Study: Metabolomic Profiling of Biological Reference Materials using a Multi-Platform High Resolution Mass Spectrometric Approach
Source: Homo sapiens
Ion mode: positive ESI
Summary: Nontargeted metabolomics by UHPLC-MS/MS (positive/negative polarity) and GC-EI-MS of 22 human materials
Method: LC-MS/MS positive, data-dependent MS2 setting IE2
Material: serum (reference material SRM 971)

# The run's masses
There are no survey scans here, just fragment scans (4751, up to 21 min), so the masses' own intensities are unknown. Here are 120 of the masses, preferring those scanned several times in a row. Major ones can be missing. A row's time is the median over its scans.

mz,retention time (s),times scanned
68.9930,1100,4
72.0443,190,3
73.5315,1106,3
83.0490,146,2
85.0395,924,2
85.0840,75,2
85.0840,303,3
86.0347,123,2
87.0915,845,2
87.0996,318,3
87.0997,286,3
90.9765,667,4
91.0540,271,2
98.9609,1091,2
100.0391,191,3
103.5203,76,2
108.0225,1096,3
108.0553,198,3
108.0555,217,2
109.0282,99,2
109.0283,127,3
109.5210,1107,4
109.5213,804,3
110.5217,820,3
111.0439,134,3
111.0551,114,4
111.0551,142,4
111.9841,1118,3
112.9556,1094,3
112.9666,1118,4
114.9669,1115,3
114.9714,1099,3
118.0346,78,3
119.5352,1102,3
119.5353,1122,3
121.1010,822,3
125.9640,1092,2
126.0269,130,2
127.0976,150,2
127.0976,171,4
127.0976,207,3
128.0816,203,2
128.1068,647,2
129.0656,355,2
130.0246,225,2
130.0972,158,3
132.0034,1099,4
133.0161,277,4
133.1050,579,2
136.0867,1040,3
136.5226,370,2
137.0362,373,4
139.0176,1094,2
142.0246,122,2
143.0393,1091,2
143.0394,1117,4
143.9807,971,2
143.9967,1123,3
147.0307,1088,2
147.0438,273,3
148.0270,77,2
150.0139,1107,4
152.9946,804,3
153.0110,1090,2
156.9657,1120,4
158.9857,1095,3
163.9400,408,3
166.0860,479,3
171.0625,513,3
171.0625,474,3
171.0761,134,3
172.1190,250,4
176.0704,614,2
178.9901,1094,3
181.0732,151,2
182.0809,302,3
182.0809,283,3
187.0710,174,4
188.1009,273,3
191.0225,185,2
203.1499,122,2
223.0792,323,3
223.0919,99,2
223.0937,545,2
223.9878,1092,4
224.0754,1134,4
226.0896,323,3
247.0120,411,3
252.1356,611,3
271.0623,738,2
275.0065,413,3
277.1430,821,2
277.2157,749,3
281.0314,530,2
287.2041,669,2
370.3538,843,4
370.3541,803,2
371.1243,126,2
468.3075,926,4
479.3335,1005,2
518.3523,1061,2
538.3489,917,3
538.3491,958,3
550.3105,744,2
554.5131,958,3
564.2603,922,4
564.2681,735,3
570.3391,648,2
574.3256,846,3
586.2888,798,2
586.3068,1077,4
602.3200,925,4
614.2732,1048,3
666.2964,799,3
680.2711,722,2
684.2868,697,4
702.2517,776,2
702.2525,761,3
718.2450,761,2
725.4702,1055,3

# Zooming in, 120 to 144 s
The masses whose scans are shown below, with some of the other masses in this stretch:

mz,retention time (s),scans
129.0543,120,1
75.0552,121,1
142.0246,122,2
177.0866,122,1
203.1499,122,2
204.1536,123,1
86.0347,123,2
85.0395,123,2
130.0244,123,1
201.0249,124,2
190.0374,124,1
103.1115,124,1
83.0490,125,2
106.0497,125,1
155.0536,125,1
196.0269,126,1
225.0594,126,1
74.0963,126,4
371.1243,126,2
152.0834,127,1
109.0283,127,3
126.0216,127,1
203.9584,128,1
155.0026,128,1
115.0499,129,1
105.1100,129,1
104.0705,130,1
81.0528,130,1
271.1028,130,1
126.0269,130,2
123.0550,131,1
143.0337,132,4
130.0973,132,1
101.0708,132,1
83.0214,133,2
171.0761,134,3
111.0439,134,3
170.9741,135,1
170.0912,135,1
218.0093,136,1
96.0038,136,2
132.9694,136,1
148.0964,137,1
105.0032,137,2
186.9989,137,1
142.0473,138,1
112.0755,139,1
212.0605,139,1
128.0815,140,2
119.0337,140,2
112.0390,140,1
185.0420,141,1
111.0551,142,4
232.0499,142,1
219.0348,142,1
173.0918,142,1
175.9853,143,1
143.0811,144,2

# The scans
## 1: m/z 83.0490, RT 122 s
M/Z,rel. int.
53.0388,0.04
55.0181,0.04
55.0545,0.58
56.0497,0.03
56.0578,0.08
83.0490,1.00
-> Ion formula C5H7O+; adduct and structure open.
Peak assignments: 53.0388 = C4H5+ (loss of CH2O); 55.0181 = C3H3O+ (loss of C2H4); 55.0545 = C4H7+ (loss of CO); 83.0490 = C5H7O+ precursor

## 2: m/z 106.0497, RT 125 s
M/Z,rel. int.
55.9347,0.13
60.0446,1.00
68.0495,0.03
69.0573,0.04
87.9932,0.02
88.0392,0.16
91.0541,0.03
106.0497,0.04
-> Likely SERINE, NC(CO)C(=O)O (C3H7NO3, [M+H]+). Likely class: Carboxylic acids and derivatives.
Peak assignments: 60.0446 = C2H6NO+ (loss of CH2O2); 88.0392 = C3H6NO2+ (loss of H2O); 106.0497 = C3H8NO3+ precursor
Ranked candidates for C3H7NO3 [M+H]+: 0.80 SERINE, NC(CO)C(=O)O; 0.20 other

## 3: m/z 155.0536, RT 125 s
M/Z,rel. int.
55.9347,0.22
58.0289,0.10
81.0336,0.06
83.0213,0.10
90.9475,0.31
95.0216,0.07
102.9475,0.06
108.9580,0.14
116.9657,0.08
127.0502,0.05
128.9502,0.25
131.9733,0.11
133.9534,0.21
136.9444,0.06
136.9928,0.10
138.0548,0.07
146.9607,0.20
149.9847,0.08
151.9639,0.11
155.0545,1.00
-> Ion formula C3H8N4NaO2+; adduct and structure open. A better scan would help confirm this.

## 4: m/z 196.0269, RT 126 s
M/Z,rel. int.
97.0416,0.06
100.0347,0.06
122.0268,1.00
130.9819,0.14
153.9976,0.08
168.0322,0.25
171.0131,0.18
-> Ion formula probably C5H10NO5S+.
Peak assignments: 122.0268 = C3H8NO2S+ (loss of C2H2O3); 168.0322 = C4H10NO4S+ (loss of CO)

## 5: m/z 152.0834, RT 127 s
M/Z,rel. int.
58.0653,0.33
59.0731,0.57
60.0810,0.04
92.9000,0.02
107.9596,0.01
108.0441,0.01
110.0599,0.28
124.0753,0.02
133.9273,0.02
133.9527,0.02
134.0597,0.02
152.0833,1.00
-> By mass alone: 110.0599 C6H8NO+, 60.0810 C3H10N+, 58.0653 C3H8N+. Formula: undetermined. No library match.

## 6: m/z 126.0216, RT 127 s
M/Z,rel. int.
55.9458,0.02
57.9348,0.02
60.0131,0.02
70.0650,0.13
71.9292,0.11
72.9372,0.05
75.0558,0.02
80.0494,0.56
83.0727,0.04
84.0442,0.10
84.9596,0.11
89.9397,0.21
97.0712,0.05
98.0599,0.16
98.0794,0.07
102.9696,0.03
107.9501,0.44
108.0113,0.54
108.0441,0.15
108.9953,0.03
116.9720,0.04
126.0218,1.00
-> Ion formula C2H8NO3S+; adduct and structure open.

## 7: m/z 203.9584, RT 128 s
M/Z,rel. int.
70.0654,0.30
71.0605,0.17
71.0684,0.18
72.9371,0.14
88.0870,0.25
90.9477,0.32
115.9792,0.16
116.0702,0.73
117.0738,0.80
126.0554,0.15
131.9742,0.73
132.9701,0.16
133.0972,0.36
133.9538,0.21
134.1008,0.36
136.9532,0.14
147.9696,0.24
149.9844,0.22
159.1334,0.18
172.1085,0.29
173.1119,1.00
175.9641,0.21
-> Neutral losses: CO to 175.9641. Formula: undetermined. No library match.

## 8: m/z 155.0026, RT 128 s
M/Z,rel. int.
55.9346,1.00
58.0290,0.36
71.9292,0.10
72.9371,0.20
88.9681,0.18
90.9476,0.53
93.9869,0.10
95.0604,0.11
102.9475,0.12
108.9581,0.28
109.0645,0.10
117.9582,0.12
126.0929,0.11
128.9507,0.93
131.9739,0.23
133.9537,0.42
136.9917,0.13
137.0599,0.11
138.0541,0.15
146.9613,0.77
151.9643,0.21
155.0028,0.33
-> Reads as inorganic or metal-containing ion.

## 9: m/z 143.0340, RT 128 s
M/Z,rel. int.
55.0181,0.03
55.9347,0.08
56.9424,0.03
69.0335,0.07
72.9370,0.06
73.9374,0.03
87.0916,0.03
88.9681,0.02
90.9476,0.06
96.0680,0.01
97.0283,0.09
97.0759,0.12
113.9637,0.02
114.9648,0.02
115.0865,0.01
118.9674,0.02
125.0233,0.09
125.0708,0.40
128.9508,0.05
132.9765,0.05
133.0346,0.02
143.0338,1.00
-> Ion C6H7O4+, likely [M+H]+ of C6H6O4; structure open.

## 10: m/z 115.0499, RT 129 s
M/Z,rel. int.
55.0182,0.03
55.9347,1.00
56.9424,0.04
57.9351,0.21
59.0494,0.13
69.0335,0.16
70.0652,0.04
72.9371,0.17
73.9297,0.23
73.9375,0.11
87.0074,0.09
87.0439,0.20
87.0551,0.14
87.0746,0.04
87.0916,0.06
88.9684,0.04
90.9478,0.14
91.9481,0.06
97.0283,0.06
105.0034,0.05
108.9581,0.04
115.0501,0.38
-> Ion C4H7N2O2+, likely [M+H]+ of C4H6N2O2; structure open. Some main peaks are unassigned, so the spectrum may be mixed.

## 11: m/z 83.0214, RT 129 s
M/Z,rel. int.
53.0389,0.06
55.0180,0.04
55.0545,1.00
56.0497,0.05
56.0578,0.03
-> Ion formula probably CH4N2NaO+.

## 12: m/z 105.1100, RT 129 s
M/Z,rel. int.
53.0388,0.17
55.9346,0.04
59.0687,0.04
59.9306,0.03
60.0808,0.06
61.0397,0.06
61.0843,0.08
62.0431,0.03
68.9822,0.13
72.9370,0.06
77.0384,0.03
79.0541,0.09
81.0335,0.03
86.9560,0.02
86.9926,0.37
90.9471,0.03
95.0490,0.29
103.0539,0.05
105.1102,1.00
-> Ion formula probably C5H14NO+. The selected precursor is its M+1 isotope peak.

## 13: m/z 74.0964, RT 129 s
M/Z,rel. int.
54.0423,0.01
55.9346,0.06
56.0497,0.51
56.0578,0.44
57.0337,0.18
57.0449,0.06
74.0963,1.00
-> Ion formula probably C4H12N+.

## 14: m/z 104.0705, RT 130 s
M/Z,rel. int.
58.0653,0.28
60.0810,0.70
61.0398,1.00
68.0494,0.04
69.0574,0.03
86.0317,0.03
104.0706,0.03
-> Ion formula C4H10NO2+; adduct and structure open.

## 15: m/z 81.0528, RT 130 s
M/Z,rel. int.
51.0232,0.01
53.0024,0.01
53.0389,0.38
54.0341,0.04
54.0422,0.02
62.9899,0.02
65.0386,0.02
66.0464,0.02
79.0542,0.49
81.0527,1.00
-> Formula: undetermined. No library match.

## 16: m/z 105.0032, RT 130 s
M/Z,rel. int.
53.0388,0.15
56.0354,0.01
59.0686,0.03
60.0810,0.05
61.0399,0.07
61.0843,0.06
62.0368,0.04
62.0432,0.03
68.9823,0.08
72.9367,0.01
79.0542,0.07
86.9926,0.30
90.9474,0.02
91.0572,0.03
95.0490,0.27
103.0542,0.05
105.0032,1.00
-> Neutral losses: H2O to 86.9926, 2 H2O to 68.9823. Formula: undetermined. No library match.

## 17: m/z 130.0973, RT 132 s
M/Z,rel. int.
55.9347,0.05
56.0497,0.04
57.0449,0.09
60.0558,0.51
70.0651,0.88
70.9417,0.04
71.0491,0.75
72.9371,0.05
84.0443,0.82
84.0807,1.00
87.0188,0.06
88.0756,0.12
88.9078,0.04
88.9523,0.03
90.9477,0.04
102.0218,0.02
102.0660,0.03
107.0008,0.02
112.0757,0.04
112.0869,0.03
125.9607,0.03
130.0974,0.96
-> Ion formula C5H12N3O+; adduct and structure open.
Peak assignments: 56.0497 = C3H6N+ (loss of C2H6N2O); 57.0449 = C2H5N2+ (loss of C3H7NO); 70.0651 = C4H8N+ (loss of CH4N2O); 71.0491 = C4H7O+ (loss of CH5N3); 84.0443 = C4H6NO+ (loss of CH6N2); 88.0756 = C4H10NO+ (loss of CH2N2); 130.0974 = C5H12N3O+ precursor
Ranked candidates for C5H11N3O [M+H]+: 0.24 4-guanidinobutanal, N=C(N)NCCCC=O; 0.04 2-hydroxypyrrolidine-1-carboximidamide, N=C(N)N1CCCC1O; 0.72 other

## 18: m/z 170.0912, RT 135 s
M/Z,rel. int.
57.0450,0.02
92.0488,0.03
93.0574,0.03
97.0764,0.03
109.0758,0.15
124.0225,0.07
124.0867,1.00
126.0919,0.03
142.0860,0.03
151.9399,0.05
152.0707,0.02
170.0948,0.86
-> Neutral losses: CH2O2 to 124.0867. By mass alone: 124.0867 C6H10N3+, 109.0758 C6H9N2+. Formula: undetermined. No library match.

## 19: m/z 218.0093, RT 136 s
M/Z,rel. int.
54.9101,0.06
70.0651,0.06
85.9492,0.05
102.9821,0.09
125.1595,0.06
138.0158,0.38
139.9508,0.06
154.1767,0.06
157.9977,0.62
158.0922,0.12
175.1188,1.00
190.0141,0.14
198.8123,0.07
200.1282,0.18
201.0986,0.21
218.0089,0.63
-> Ion formula C5H9NNaO5S+; adduct and structure open. A better scan would help confirm this.

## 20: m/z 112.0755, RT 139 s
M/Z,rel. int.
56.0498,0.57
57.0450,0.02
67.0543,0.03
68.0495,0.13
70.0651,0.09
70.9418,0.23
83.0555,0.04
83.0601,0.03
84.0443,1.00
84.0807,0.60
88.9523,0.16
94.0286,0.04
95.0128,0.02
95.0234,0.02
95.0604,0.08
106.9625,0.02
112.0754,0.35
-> Ion formula C6H10NO+; adduct and structure open. May be an in-source fragment.
Peak assignments: 56.0498 = C3H6N+ (loss of C3H4O); 68.0495 = C4H6N+ (loss of C2H4O); 70.0651 = C4H8N+ (loss of C2H2O); 84.0443 = C4H6NO+ (loss of C2H4); 84.0807 = C5H10N+ (loss of CO); 112.0754 = C6H10NO+ precursor

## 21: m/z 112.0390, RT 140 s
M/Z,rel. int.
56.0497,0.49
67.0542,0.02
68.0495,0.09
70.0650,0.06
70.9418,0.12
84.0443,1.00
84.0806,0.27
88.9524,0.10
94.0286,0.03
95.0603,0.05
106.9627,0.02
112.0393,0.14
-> Ion formula C5H6NO2+; adduct and structure open.
Peak assignments: 56.0497 = C3H6N+ (loss of C2O2); 68.0495 = C4H6N+ (loss of CO2); 84.0443 = C4H6NO+ (loss of CO); 112.0393 = C5H6NO2+ precursor
Ranked candidates: 0.10 5-hydroxy-1H-pyrrole-2-carbaldehyde, O=Cc1ccc(O)[nH]1 as [M+H]+; 0.08 3-hydroxy-1H-pyrrole-2-carbaldehyde, O=Cc1[nH]ccc1O as [M+H]+; 0.06 Pyroglutamic acid, O=C1CCC(C(=O)O)N1 as [M+H-H2O]+; 0.04 5-imino-4-methylfuran-2-one, CC1=CC(=O)OC1=N as [M+H]+; 0.72 other

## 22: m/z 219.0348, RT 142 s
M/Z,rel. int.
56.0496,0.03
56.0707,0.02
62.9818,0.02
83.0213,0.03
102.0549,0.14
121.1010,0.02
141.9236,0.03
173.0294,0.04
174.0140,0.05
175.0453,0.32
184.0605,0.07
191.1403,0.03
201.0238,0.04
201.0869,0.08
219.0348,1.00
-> Neutral losses: H2O to 201.0238, CO2 to 175.0453, CH3NO to 174.0140, CH2O2 to 173.0294. Candidate ion formulas, none certain: C7H12N2O2PS+, score 0.09. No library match.

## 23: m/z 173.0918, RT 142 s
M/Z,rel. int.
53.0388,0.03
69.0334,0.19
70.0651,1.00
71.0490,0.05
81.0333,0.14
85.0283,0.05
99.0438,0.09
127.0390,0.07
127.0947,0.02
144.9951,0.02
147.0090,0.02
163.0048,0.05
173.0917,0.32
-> Ion C7H13N2O3+, likely [M+H]+ of C7H12N2O3; structure open. Likely class: Carboxylic acids and derivatives.
Peak assignments: 69.0334 = C4H5O+; 70.0651 = C4H8N+; 71.0490 = C4H7O+; 81.0333 = C5H5O+ (loss of C2H8N2O2); 85.0283 = C4H5O2+ (loss of C3H8N2O); 99.0438 = C5H7O2+ (loss of C2H6N2O); 127.0390 = C6H7O3+ (loss of CH6N2); 173.0917 = C7H13N2O3+ precursor

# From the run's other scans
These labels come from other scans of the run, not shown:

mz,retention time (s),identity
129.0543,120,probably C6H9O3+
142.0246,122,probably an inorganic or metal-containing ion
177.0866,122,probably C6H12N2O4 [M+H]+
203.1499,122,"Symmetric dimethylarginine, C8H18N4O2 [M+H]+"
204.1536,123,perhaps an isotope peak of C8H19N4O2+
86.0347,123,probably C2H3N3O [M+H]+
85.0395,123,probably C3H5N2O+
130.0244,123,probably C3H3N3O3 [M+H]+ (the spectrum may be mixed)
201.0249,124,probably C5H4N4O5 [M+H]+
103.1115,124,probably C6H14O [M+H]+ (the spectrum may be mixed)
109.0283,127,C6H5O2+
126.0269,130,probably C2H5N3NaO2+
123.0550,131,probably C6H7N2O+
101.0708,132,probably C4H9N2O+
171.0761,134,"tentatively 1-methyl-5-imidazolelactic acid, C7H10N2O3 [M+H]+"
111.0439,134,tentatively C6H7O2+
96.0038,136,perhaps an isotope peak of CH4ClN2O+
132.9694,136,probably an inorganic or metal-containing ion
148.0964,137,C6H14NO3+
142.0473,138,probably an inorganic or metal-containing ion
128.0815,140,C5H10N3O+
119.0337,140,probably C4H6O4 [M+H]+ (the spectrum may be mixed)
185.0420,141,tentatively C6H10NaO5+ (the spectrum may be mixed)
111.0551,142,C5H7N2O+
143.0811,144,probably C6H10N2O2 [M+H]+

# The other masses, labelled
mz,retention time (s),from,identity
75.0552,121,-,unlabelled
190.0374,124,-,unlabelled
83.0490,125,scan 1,C5H7O+
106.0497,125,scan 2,"likely SERINE, C3H7NO3 [M+H]+"
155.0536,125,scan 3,probably C3H8N4NaO2+
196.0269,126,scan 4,tentatively C5H10NO5S+
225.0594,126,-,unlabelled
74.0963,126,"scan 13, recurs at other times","tentatively C4H12N+ (perhaps background, or a peak's tail)"
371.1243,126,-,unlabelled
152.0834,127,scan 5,unlabelled
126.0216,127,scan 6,probably C2H8NO3S+
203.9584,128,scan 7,unlabelled
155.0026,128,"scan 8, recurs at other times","probably an inorganic or metal-containing ion (perhaps background, or a peak's tail)"
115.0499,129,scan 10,probably C4H6N2O2 [M+H]+ (the spectrum may be mixed)
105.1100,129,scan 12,perhaps an isotope peak of C5H14NO+
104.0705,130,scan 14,probably C4H10NO2+
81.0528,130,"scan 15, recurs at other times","unlabelled (perhaps background, or a peak's tail)"
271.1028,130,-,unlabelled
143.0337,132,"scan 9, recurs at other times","probably C6H6O4 [M+H]+ (perhaps background, or a peak's tail)"
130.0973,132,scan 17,C5H12N3O+
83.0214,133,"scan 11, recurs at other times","tentatively CH4N2NaO+ (perhaps background, or a peak's tail)"
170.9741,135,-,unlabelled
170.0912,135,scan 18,unlabelled
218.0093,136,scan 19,probably C5H9NNaO5S+
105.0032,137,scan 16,unlabelled
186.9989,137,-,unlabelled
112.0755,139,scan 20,C6H10NO+
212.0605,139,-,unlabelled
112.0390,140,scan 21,C5H6NO2+
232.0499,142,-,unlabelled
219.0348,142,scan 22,unlabelled
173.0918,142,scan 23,probably C7H12N2O3 [M+H]+
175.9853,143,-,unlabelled